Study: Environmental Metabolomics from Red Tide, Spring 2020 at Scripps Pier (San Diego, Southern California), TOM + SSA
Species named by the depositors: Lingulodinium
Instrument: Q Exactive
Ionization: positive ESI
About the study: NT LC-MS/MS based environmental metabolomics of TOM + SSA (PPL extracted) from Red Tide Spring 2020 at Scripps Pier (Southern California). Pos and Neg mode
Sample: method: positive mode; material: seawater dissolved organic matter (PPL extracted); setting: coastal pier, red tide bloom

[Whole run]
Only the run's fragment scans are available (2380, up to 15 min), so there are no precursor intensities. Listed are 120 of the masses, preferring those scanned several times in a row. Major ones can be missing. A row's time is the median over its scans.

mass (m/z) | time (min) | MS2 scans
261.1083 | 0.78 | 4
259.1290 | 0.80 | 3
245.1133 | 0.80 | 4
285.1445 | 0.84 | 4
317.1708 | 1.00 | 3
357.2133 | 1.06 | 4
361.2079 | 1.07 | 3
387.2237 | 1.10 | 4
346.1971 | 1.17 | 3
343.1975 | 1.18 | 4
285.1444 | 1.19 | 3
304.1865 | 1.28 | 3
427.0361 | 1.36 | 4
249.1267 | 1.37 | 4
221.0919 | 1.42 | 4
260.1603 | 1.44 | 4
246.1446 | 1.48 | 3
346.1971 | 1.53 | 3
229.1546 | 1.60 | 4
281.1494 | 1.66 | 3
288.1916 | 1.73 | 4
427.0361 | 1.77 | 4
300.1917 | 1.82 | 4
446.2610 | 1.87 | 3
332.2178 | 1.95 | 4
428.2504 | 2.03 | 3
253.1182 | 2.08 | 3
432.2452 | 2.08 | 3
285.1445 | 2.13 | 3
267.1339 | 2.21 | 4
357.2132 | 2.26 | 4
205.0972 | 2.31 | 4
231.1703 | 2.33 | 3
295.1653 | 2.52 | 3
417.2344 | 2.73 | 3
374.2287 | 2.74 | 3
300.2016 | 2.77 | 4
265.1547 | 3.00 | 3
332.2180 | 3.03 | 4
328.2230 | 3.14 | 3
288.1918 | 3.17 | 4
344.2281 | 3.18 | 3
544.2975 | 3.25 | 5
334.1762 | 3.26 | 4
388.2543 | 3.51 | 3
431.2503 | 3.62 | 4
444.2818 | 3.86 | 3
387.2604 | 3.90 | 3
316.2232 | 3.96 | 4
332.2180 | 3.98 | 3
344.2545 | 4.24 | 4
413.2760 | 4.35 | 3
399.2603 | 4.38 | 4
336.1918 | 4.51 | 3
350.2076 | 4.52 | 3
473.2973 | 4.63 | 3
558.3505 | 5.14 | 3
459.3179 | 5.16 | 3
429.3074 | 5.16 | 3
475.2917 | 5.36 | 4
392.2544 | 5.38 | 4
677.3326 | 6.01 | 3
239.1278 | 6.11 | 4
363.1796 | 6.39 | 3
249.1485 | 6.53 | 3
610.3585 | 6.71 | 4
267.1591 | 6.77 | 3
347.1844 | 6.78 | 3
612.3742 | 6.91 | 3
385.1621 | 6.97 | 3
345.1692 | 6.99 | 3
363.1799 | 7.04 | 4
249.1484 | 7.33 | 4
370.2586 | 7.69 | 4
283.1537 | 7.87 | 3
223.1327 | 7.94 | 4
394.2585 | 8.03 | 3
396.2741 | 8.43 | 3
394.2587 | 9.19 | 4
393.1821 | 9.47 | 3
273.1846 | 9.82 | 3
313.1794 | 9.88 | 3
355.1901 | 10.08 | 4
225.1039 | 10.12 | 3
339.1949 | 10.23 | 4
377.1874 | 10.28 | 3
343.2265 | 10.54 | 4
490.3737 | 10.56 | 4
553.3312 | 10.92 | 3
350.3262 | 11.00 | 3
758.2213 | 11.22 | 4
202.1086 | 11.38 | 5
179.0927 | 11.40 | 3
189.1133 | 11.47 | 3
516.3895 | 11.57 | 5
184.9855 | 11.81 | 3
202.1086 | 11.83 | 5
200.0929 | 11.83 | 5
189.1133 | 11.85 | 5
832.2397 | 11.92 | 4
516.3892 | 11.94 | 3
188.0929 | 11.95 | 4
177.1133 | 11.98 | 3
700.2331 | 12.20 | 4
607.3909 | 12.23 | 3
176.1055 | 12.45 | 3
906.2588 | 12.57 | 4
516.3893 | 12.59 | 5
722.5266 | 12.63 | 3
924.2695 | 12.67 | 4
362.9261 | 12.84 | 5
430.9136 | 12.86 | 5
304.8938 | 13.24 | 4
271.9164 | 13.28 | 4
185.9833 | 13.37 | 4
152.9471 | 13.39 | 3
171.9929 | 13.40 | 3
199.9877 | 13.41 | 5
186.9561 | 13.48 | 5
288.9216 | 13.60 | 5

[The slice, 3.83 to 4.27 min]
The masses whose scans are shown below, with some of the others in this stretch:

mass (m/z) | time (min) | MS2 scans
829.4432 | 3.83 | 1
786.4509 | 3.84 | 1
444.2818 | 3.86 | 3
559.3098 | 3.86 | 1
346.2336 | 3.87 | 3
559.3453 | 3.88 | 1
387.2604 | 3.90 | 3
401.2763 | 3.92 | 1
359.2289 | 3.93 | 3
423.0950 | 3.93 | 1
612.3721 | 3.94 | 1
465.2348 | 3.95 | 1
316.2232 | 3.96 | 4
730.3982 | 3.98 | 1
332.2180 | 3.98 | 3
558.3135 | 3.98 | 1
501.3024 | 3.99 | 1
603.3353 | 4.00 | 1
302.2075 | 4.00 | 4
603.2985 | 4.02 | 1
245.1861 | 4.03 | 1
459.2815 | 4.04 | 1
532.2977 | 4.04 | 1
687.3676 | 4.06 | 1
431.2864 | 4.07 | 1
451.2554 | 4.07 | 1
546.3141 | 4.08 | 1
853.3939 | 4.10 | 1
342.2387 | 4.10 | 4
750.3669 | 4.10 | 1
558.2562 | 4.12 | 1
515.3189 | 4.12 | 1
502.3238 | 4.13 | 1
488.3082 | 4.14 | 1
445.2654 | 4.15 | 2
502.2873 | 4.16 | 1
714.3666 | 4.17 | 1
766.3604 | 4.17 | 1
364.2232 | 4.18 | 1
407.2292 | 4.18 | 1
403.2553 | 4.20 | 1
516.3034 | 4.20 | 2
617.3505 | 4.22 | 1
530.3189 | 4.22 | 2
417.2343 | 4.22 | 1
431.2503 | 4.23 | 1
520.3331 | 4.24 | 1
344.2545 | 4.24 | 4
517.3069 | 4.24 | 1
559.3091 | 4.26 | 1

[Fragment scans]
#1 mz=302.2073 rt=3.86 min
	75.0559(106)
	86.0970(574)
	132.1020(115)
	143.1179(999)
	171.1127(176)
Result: Ion C14H28N3O4+, likely [M+H]+ of C14H27N3O4; structure open.
Ranked candidates for C14H27N3O4 [M+H]+: 17% Gly-Ile-Ile, CCC(C)C(NC(=O)C(NC(=O)CN)C(C)CC)C(=O)O | 5% Gly-Leu-Ile, CCC(C)C(NC(=O)C(CC(C)C)NC(=O)CN)C(=O)O | 4% Gly-Ile-Leu, CCC(C)C(NC(=O)CN)C(=O)NC(CC(C)C)C(=O)O | 74% not listed
Peak formulas, by exact mass: 75.0559: C2H7N2O+ | 86.0970: C5H12N+ | 132.1020: C6H14NO2+ | 143.1179: C7H15N2O+ | 171.1127: C8H15N2O2+

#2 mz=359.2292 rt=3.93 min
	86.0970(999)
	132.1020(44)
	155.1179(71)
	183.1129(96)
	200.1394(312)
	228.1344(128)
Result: Tentatively Asn-Leu-Ile, CCC(C)C(NC(=O)C(CC(C)C)NC(=O)C(N)CC(N)=O)C(=O)O or a related isomer (C16H30N4O5, [M+H]+). Likely class: Polypeptides.
Peak formulas, by exact mass: 86.0970: C5H12N+ | 132.1020: C6H14NO2+ | 155.1179: C8H15N2O+ | 183.1129: C9H15N2O2+ | 200.1394: C9H18N3O2+ | 228.1344: C10H18N3O3+

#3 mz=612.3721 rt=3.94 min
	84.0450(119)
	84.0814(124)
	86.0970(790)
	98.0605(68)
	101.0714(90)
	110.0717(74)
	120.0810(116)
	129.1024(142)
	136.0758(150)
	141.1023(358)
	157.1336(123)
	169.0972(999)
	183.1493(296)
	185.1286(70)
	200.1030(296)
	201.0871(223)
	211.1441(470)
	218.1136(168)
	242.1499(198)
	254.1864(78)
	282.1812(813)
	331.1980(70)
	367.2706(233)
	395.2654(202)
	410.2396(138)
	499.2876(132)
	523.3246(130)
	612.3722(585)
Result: Ion C28H50N7O8+, likely [M+H]+ of C28H49N7O8; structure open. Likely class: Polypeptides.
Peak formulas, by exact mass: 84.0450: C4H6NO+ | 84.0814: C5H10N+ | 86.0970: C5H12N+ | 98.0605: C5H8NO+ | 101.0714: C4H9N2O+ | 110.0717: C5H8N3+ | 136.0758: C8H10NO+ | 141.1023: C7H13N2O+ | 157.1336: C8H17N2O+ | 169.0972: C8H13N2O2+ | 183.1493: C10H19N2O+ | 185.1286: C9H17N2O2+ | 200.1030: C8H14N3O3+ | 201.0871: C8H13N2O4+ | 211.1441: C11H19N2O2+ | 218.1136: C8H16N3O4+ | 242.1499: C11H20N3O3+ | 254.1864: C13H24N3O2+ | 282.1812: C14H24N3O3+ | 331.1980: C14H27N4O5+ | 410.2396: C19H32N5O5+ | 499.2876: C22H39N6O7+ | 523.3246: C25H43N6O6+ (loss of C3H7NO2) | 612.3722: precursor

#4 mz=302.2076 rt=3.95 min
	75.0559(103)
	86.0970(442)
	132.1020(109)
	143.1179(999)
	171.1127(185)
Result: Ion C14H28N3O4+, likely [M+H]+ of C14H27N3O4; structure open.
Ranked candidates for C14H27N3O4 [M+H]+: 17% Gly-Ile-Ile, CCC(C)C(NC(=O)C(NC(=O)CN)C(C)CC)C(=O)O | 5% Gly-Leu-Ile, CCC(C)C(NC(=O)C(CC(C)C)NC(=O)CN)C(=O)O | 4% Gly-Ile-Leu, CCC(C)C(NC(=O)CN)C(=O)NC(CC(C)C)C(=O)O | 74% not listed
Peak formulas, by exact mass: 75.0559: C2H7N2O+ | 86.0970: C5H12N+ | 132.1020: C6H14NO2+ | 143.1179: C7H15N2O+ | 171.1127: C8H15N2O2+

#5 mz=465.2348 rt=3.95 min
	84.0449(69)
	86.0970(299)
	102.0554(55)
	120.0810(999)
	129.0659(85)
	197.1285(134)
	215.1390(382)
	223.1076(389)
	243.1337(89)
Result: The ion is C22H33N4O7+. Likely class: Polypeptides.
Peak formulas, by exact mass: 84.0449: C4H6NO+ | 86.0970: C5H12N+ | 102.0554: C4H8NO2+ | 129.0659: C5H9N2O2+ | 197.1285: C10H17N2O2+ | 215.1390: C10H19N2O3+ | 223.1076: C11H15N2O3+ | 243.1337: C11H19N2O4+

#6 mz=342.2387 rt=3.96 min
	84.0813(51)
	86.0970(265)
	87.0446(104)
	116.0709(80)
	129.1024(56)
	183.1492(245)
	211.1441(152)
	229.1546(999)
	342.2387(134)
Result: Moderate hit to diprotin A, CCC(C)C(N)C(=O)N1CCCC1C(=O)NC(C(=O)O)C(C)CC; C17H31N3O4 as [M+H]+. The formula is firmer than the structure. Belongs to Carboxylic acids and derivatives.
Peak formulas, by exact mass: 86.0970: C5H12N+ | 183.1492: C10H19N2O+ | 211.1441: C11H19N2O2+ | 229.1546: C11H21N2O3+ | 342.2387: precursor

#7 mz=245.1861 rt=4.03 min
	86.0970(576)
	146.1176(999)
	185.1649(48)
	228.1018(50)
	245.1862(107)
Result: Ion C12H25N2O3+, likely [M+H]+ of C12H24N2O3; structure open.
Ranked candidates for C12H24N2O3 [M+H]+: 12% COC(=O)C(CC(C)C)NC(=O)C(N)C(C)C | 88% not listed
Peak formulas, by exact mass: 86.0970: C5H12N+ | 146.1176: C7H16NO2+ (loss of C5H9NO) | 185.1649: C10H21N2O+ (loss of C2H4O2) | 245.1862: precursor

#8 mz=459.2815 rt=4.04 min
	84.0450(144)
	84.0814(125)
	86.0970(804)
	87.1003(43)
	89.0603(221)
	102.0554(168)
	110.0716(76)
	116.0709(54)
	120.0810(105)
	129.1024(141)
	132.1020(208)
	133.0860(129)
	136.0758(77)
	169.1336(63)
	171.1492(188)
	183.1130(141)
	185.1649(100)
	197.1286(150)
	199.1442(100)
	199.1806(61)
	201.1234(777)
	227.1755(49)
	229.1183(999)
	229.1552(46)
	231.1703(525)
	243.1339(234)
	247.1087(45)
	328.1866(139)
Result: Ion C21H39N4O7+, likely [M+H]+ of C21H38N4O7; structure open.
Peak formulas, by exact mass: 84.0450: C4H6NO+ | 84.0814: C5H10N+ | 86.0970: C5H12N+ | 89.0603: C4H9O2+ | 102.0554: C4H8NO2+ | 110.0716: C5H8N3+ | 116.0709: C5H10NO2+ | 132.1020: C6H14NO2+ | 133.0860: C6H13O3+ | 136.0758: C8H10NO+ | 169.1336: C9H17N2O+ | 171.1492: C9H19N2O+ | 183.1130: C9H15N2O2+ | 185.1649: C10H21N2O+ | 197.1286: C10H17N2O2+ | 199.1442: C10H19N2O2+ | 199.1806: C11H23N2O+ | 201.1234: C9H17N2O3+ | 227.1755: C12H23N2O2+ | 229.1183: C10H17N2O4+ | 229.1552: C11H21N2O3+ | 231.1703: C11H23N2O3+ | 243.1339: C11H19N2O4+ | 247.1087: C13H15N2O3+ | 328.1866: C15H26N3O5+

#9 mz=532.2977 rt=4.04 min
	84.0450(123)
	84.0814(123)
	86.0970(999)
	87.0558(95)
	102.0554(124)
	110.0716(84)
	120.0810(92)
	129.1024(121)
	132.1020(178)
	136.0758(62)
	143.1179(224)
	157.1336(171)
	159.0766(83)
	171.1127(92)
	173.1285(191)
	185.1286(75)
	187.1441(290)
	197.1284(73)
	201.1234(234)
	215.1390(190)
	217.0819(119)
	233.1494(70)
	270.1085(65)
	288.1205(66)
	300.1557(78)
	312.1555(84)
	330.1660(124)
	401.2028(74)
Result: Ion C23H42N5O9+, likely [M+H]+ of C23H41N5O9; structure open.
Peak formulas, by exact mass: 84.0450: C4H6NO+ | 84.0814: C5H10N+ | 86.0970: C5H12N+ | 87.0558: C3H7N2O+ | 102.0554: C4H8NO2+ | 110.0716: C5H8N3+ | 132.1020: C6H14NO2+ | 136.0758: C8H10NO+ | 143.1179: C7H15N2O+ | 157.1336: C8H17N2O+ | 159.0766: C6H11N2O3+ | 171.1127: C8H15N2O2+ | 173.1285: C8H17N2O2+ | 185.1286: C9H17N2O2+ | 187.1441: C9H19N2O2+ | 197.1284: C10H17N2O2+ | 201.1234: C9H17N2O3+ | 215.1390: C10H19N2O3+ | 217.0819: C8H13N2O5+ | 233.1494: C10H21N2O4+ | 270.1085: C11H16N3O5+ | 300.1557: C13H22N3O5+ | 312.1555: C14H22N3O5+ | 330.1660: C14H24N3O6+ | 401.2028: C17H29N4O7+

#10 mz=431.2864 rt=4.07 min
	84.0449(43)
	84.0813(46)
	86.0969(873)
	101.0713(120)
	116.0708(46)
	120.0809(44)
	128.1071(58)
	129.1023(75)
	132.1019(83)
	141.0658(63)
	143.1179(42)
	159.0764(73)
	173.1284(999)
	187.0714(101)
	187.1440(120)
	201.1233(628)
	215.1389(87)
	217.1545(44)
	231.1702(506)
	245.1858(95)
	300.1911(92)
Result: Ion C20H39N4O6+, likely [M+H]+ of C20H38N4O6; structure open.
Peak formulas, by exact mass: 84.0449: C4H6NO+ | 84.0813: C5H10N+ | 86.0969: C5H12N+ | 101.0713: C4H9N2O+ | 116.0708: C5H10NO2+ | 128.1071: C7H14NO+ | 132.1019: C6H14NO2+ | 141.0658: C6H9N2O2+ | 143.1179: C7H15N2O+ | 159.0764: C6H11N2O3+ | 173.1284: C8H17N2O2+ | 187.0714: C7H11N2O4+ | 187.1440: C9H19N2O2+ | 201.1233: C9H17N2O3+ | 215.1389: C10H19N2O3+ | 217.1545: C10H21N2O3+ | 231.1702: C11H23N2O3+ | 245.1858: C12H25N2O3+

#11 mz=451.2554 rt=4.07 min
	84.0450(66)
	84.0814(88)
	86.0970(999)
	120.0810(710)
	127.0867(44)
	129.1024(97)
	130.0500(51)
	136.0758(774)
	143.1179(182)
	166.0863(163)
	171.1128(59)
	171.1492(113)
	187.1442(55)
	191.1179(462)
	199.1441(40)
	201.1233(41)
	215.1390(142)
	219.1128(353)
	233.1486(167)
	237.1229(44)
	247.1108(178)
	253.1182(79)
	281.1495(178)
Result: Ion C22H35N4O6+, likely [M+H]+ of C22H34N4O6; structure open.
Peak formulas, by exact mass: 84.0450: C4H6NO+ | 84.0814: C5H10N+ | 86.0970: C5H12N+ | 127.0867: C6H11N2O+ | 130.0500: C5H8NO3+ | 136.0758: C8H10NO+ | 143.1179: C7H15N2O+ | 166.0863: C9H12NO2+ | 171.1128: C8H15N2O2+ | 171.1492: C9H19N2O+ | 187.1442: C9H19N2O2+ | 191.1179: C11H15N2O+ | 199.1441: C10H19N2O2+ | 201.1233: C9H17N2O3+ | 215.1390: C10H19N2O3+ | 219.1128: C12H15N2O2+ | 237.1229: C12H17N2O3+ | 247.1108: C16H13N3+• | 253.1182: C12H17N2O4+ | 281.1495: C14H21N2O4+

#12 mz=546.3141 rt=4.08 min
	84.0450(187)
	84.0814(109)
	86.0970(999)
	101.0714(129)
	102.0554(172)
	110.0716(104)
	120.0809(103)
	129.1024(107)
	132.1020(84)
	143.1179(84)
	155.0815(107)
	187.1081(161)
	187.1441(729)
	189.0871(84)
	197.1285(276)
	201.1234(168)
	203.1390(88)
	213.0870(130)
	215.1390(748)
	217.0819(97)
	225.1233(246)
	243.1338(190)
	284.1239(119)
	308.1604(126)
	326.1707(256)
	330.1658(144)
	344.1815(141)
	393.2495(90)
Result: Ion C24H44N5O9+, likely [M+H]+ of C24H43N5O9; structure open.
Peak formulas, by exact mass: 84.0450: C4H6NO+ | 84.0814: C5H10N+ | 86.0970: C5H12N+ | 101.0714: C4H9N2O+ | 102.0554: C4H8NO2+ | 110.0716: C5H8N3+ | 132.1020: C6H14NO2+ | 143.1179: C7H15N2O+ | 155.0815: C7H11N2O2+ | 187.1081: C8H15N2O3+ | 187.1441: C9H19N2O2+ | 189.0871: C7H13N2O4+ | 197.1285: C10H17N2O2+ | 201.1234: C9H17N2O3+ | 203.1390: C9H19N2O3+ | 213.0870: C9H13N2O4+ | 215.1390: C10H19N2O3+ | 217.0819: C8H13N2O5+ | 225.1233: C11H17N2O3+ | 243.1338: C11H19N2O4+ | 284.1239: C12H18N3O5+ | 308.1604: C15H22N3O4+ | 326.1707: C15H24N3O5+ | 330.1658: C14H24N3O6+ | 344.1815: C15H26N3O6+

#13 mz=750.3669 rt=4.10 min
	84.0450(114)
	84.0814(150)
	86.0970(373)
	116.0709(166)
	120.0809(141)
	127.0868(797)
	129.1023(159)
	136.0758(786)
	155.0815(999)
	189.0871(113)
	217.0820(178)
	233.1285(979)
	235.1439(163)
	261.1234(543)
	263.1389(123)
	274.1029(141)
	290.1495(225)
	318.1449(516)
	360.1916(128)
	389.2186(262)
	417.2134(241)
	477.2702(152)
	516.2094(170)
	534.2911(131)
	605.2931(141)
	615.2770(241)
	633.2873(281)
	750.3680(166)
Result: Fragments with one fitting formula: 155.0815 C7H11N2O2+, 136.0758 C8H10NO+, 127.0868 C6H11N2O+, 116.0709 C5H10NO2+, 86.0970 C5H12N+, 84.0814 C5H10N+, 84.0450 C4H6NO+. Possible markers: 136.0758 (tyrosine immonium), 86.0970 (leucine or isoleucine immonium).

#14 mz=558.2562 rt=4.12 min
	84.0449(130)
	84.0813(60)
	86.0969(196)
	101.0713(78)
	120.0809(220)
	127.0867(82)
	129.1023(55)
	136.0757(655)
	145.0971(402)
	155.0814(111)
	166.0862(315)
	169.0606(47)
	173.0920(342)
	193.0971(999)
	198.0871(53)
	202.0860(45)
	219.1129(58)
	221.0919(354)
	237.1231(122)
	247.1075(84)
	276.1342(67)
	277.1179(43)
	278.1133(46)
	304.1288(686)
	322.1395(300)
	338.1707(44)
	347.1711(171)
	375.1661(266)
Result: Ion C27H36N5O8+, likely [M+H]+ of C27H35N5O8; structure open.
Ranked candidates for C27H35N5O8 [M+H]+: 21% CC(NC(=O)C(NC(=O)C(Cc1ccc(O)cc1)NC(=O)CN)C(C)O)C(=O)NC(Cc1ccccc1)C(=O)O (in silico) | 79% not listed
Peak formulas, by exact mass: 84.0449: C4H6NO+ | 84.0813: C5H10N+ | 86.0969: C5H12N+ | 101.0713: C4H9N2O+ | 127.0867: C6H11N2O+ | 136.0757: C8H10NO+ | 145.0971: C6H13N2O2+ | 155.0814: C7H11N2O2+ | 166.0862: C9H12NO2+ | 169.0606: C7H9N2O3+ | 173.0920: C7H13N2O3+ | 193.0971: C10H13N2O2+ | 198.0871: C8H12N3O3+ | 202.0860: C12H12NO2+ | 219.1129: C12H15N2O2+ | 221.0919: C11H13N2O3+ | 237.1231: C12H17N2O3+ | 247.1075: C13H15N2O3+ | 276.1342: C14H18N3O3+ | 277.1179: C14H17N2O4+ | 278.1133: C13H16N3O4+ | 304.1288: C15H18N3O4+ | 322.1395: C15H20N3O5+ | 338.1707: C16H24N3O5+ | 375.1661: C18H23N4O5+

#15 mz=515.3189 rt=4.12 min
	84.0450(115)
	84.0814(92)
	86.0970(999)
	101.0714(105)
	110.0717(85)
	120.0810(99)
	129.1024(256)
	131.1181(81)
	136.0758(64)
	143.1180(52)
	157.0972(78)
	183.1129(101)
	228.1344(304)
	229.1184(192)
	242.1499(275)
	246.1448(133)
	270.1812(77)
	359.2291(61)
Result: Ion C23H43N6O7+, likely [M+H]+ of C23H42N6O7; structure open.
Peak formulas, by exact mass: 84.0450: C4H6NO+ | 84.0814: C5H10N+ | 86.0970: C5H12N+ | 101.0714: C4H9N2O+ | 110.0717: C5H8N3+ | 131.1181: C6H15N2O+ | 136.0758: C8H10NO+ | 143.1180: C7H15N2O+ | 157.0972: C7H13N2O2+ | 183.1129: C9H15N2O2+ | 228.1344: C10H18N3O3+ | 229.1184: C10H17N2O4+ | 242.1499: C11H20N3O3+ | 246.1448: C10H20N3O4+ | 270.1812: C13H24N3O3+ | 359.2291: C16H31N4O5+

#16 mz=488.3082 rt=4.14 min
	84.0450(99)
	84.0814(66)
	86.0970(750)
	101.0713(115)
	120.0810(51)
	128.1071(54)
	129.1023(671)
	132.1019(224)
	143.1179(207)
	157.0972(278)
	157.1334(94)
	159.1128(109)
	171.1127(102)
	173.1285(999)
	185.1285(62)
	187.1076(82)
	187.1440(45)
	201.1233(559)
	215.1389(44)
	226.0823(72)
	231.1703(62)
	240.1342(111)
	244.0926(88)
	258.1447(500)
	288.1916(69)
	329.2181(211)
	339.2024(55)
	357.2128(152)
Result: Ion C22H42N5O7+, likely [M+H]+ of C22H41N5O7; structure open.
Peak formulas, by exact mass: 84.0450: C4H6NO+ | 84.0814: C5H10N+ | 86.0970: C5H12N+ | 101.0713: C4H9N2O+ | 128.1071: C7H14NO+ | 132.1019: C6H14NO2+ | 143.1179: C7H15N2O+ | 157.0972: C7H13N2O2+ | 157.1334: C8H17N2O+ | 159.1128: C7H15N2O2+ | 171.1127: C8H15N2O2+ | 173.1285: C8H17N2O2+ | 185.1285: C9H17N2O2+ | 187.1076: C8H15N2O3+ | 187.1440: C9H19N2O2+ | 201.1233: C9H17N2O3+ | 215.1389: C10H19N2O3+ | 226.0823: C9H12N3O4+ | 231.1703: C11H23N2O3+ | 240.1342: C11H18N3O3+ | 244.0926: C9H14N3O5+ | 258.1447: C11H20N3O4+ | 288.1916: C13H26N3O4+ | 329.2181: C15H29N4O4+ | 339.2024: C16H27N4O4+ | 357.2128: C16H29N4O5+

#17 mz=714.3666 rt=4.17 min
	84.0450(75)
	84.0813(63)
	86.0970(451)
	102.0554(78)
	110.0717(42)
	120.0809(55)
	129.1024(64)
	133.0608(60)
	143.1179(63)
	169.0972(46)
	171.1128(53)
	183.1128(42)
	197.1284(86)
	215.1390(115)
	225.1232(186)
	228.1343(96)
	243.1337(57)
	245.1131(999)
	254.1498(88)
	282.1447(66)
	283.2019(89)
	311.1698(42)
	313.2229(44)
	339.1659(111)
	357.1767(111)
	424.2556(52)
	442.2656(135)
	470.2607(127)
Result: Ion C31H52N7O12+, likely [M+H]+ of C31H51N7O12; structure open.
Ranked candidates for C31H51N7O12 [M+H]+: 11% CCC(C)C(NC(=O)CCC(N)C(=O)O)C(=O)NC(CC(N)=O)C(=O)NC(C(=O)NC(CC(=O)O)C(=O)N1CCCC1C(=O)OC)C(C)CC (in silico) | 89% not listed
Peak formulas, by exact mass: 84.0450: C4H6NO+ | 84.0813: C5H10N+ | 86.0970: C5H12N+ | 102.0554: C4H8NO2+ | 110.0717: C5H8N3+ | 133.0608: C4H9N2O3+ | 143.1179: C7H15N2O+ | 169.0972: C8H13N2O2+ | 171.1128: C8H15N2O2+ | 183.1128: C9H15N2O2+ | 197.1284: C10H17N2O2+ | 215.1390: C10H19N2O3+ | 225.1232: C11H17N2O3+ | 228.1343: C10H18N3O3+ | 243.1337: C11H19N2O4+ | 245.1131: C10H17N2O5+ | 254.1498: C12H20N3O3+ | 282.1447: C13H20N3O4+ | 283.2019: C15H27N2O3+ | 311.1698: C13H27O8+ | 313.2229: C15H29N4O3+

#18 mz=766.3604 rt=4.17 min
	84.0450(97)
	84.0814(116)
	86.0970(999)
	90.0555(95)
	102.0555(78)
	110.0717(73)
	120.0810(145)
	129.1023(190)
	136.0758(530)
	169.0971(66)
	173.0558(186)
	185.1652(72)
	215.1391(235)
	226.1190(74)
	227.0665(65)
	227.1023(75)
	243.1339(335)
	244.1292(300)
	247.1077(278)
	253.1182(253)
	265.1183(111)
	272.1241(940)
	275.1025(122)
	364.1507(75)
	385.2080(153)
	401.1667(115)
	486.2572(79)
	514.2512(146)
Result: Fragments with one fitting formula: 173.0558 C6H9N2O4+, 169.0971 C8H13N2O2+, 136.0758 C8H10NO+, 110.0717 C5H8N3+, 102.0555 C4H8NO2+, 90.0555 C3H8NO2+, 86.0970 C5H12N+, 84.0814 C5H10N+, 84.0450 C4H6NO+. Possible markers: 136.0758 (tyrosine immonium), 86.0970 (leucine or isoleucine immonium).

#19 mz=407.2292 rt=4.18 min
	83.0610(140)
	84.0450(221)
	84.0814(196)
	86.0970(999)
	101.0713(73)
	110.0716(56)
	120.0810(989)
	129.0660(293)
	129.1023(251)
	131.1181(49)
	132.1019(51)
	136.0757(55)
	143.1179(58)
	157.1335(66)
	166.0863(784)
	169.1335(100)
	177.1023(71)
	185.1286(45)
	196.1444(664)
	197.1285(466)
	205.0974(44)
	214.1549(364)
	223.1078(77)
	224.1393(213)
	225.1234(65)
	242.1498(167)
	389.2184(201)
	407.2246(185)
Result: Ion C20H31N4O5+, likely [M+H]+ of C20H30N4O5; structure open.
Ranked candidates for C20H30N4O5 [M+H]+: 43% Gln-Leu-Phe, CC(C)CC(NC(=O)C(N)CCC(N)=O)C(=O)NC(Cc1ccccc1)C(=O)O | 12% Gln-Ile-Phe, CCC(C)C(NC(=O)C(N)CCC(N)=O)C(=O)NC(Cc1ccccc1)C(=O)O | 45% not listed
Peak formulas, by exact mass: 83.0610: C4H7N2+ | 84.0450: C4H6NO+ | 84.0814: C5H10N+ | 86.0970: C5H12N+ | 101.0713: C4H9N2O+ | 110.0716: C5H8N3+ | 129.0660: C5H9N2O2+ | 131.1181: C6H15N2O+ | 132.1019: C6H14NO2+ | 136.0757: C8H10NO+ | 143.1179: C7H15N2O+ | 157.1335: C8H17N2O+ | 166.0863: C9H12NO2+ | 169.1335: C9H17N2O+ | 177.1023: C10H13N2O+ | 185.1286: C9H17N2O2+ | 196.1444: C10H18N3O+ | 197.1285: C10H17N2O2+ | 205.0974: C11H13N2O2+ | 214.1549: C10H20N3O2+ | 223.1078: C11H15N2O3+ | 224.1393: C11H18N3O2+ | 225.1234: C11H17N2O3+ | 242.1498: C11H20N3O3+ | 389.2184: C20H29N4O4+ (loss of H2O) | 407.2246: precursor

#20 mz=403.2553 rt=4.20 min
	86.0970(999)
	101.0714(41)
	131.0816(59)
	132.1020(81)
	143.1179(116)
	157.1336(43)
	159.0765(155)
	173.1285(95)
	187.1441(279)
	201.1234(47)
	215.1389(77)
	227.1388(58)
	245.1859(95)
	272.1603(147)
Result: Ion C18H35N4O6+, likely [M+H]+ of C18H34N4O6; structure open. Likely class: Polypeptides.
Peak formulas, by exact mass: 86.0970: C5H12N+ | 101.0714: C4H9N2O+ | 131.0816: C5H11N2O2+ | 132.1020: C6H14NO2+ | 143.1179: C7H15N2O+ | 157.1336: C8H17N2O+ | 159.0765: C6H11N2O3+ | 173.1285: C8H17N2O2+ | 187.1441: C9H19N2O2+ | 201.1234: C9H17N2O3+ | 215.1389: C10H19N2O3+ | 227.1388: C11H19N2O3+ | 245.1859: C12H25N2O3+ | 272.1603: C12H22N3O4+

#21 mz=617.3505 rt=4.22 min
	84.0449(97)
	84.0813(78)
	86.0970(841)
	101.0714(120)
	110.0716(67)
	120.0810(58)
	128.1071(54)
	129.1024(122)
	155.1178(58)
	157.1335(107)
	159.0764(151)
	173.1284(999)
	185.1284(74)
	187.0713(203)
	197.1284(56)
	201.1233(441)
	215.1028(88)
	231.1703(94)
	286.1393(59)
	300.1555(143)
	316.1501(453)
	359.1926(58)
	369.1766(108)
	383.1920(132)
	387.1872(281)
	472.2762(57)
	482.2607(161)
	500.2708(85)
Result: Ion C27H49N6O10+, likely [M+H]+ of C27H48N6O10; structure open. Likely class: Carboxylic acids and derivatives.
Peak formulas, by exact mass: 84.0449: C4H6NO+ | 84.0813: C5H10N+ | 86.0970: C5H12N+ | 101.0714: C4H9N2O+ | 110.0716: C5H8N3+ | 128.1071: C7H14NO+ | 155.1178: C8H15N2O+ | 157.1335: C8H17N2O+ | 159.0764: C6H11N2O3+ | 173.1284: C8H17N2O2+ | 185.1284: C9H17N2O2+ | 187.0713: C7H11N2O4+ | 197.1284: C10H17N2O2+ | 201.1233: C9H17N2O3+ | 215.1028: C9H15N2O4+ | 231.1703: C11H23N2O3+ | 286.1393: C12H20N3O5+ | 300.1555: C13H22N3O5+ | 316.1501: C13H22N3O6+ | 387.1872: C16H27N4O7+ | 472.2762: C21H38N5O7+ | 482.2607: C22H36N5O7+ | 500.2708: C22H38N5O8+

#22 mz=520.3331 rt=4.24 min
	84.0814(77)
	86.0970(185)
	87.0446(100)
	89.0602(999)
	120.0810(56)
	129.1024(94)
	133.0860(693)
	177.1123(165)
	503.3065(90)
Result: The ion is C22H50NO12+. Likely class: Organooxygen compounds.
Peak formulas, by exact mass: 87.0446: C4H7O2+ | 89.0602: C4H9O2+ | 133.0860: C6H13O3+ | 177.1123: C8H17O4+ | 503.3065: C22H47O12+ (loss of NH3)

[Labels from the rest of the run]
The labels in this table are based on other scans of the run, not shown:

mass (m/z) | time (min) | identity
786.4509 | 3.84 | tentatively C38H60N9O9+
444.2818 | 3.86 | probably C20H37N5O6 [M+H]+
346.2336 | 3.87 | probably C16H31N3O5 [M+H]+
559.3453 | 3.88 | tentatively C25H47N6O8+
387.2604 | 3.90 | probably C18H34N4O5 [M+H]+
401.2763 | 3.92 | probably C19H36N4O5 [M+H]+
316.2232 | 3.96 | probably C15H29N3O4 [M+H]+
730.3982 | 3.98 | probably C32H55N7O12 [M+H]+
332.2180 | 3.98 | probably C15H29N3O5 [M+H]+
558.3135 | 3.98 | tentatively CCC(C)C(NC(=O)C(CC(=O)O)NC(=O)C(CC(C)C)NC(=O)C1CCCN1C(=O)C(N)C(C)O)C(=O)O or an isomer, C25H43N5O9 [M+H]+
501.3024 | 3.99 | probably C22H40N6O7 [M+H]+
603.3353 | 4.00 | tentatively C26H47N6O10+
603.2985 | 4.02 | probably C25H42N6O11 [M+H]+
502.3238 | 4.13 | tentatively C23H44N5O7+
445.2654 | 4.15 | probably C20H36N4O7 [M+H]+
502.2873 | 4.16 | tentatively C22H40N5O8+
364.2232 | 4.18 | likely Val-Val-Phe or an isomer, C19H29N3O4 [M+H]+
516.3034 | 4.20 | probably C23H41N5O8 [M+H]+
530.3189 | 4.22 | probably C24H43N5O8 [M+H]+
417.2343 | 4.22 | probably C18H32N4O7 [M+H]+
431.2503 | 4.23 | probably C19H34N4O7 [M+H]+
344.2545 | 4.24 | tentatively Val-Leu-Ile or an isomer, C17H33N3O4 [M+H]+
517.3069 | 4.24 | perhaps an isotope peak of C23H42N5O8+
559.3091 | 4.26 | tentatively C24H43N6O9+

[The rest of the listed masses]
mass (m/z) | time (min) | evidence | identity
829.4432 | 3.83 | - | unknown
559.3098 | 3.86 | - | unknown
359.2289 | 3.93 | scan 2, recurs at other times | tentatively Asn-Leu-Ile or an isomer, C16H30N4O5 [M+H]+ (perhaps background, or a peak's tail)
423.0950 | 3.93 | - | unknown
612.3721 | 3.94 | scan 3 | probably C28H49N7O8 [M+H]+
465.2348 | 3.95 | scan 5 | C22H33N4O7+
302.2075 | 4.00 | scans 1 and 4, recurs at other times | probably C14H27N3O4 [M+H]+ (perhaps background, or a peak's tail)
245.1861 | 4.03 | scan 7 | probably C12H24N2O3 [M+H]+
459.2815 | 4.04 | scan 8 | probably C21H38N4O7 [M+H]+
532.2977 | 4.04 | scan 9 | probably C23H41N5O9 [M+H]+
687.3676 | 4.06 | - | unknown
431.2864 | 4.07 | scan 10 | probably C20H38N4O6 [M+H]+
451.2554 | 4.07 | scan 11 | probably C22H34N4O6 [M+H]+
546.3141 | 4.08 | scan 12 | probably C24H43N5O9 [M+H]+
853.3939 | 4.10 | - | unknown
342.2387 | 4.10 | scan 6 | tentatively diprotin A or an isomer, C17H31N3O4 [M+H]+
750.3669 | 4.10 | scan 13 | unknown
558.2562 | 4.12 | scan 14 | probably C27H35N5O8 [M+H]+
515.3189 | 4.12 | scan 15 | probably C23H42N6O7 [M+H]+
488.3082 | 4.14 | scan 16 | probably C22H41N5O7 [M+H]+
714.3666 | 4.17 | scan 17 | probably C31H51N7O12 [M+H]+
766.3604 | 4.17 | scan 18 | unknown
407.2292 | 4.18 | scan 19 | probably C20H30N4O5 [M+H]+
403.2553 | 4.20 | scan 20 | probably C18H34N4O6 [M+H]+
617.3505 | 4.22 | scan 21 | probably C27H48N6O10 [M+H]+
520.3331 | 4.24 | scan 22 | C22H50NO12+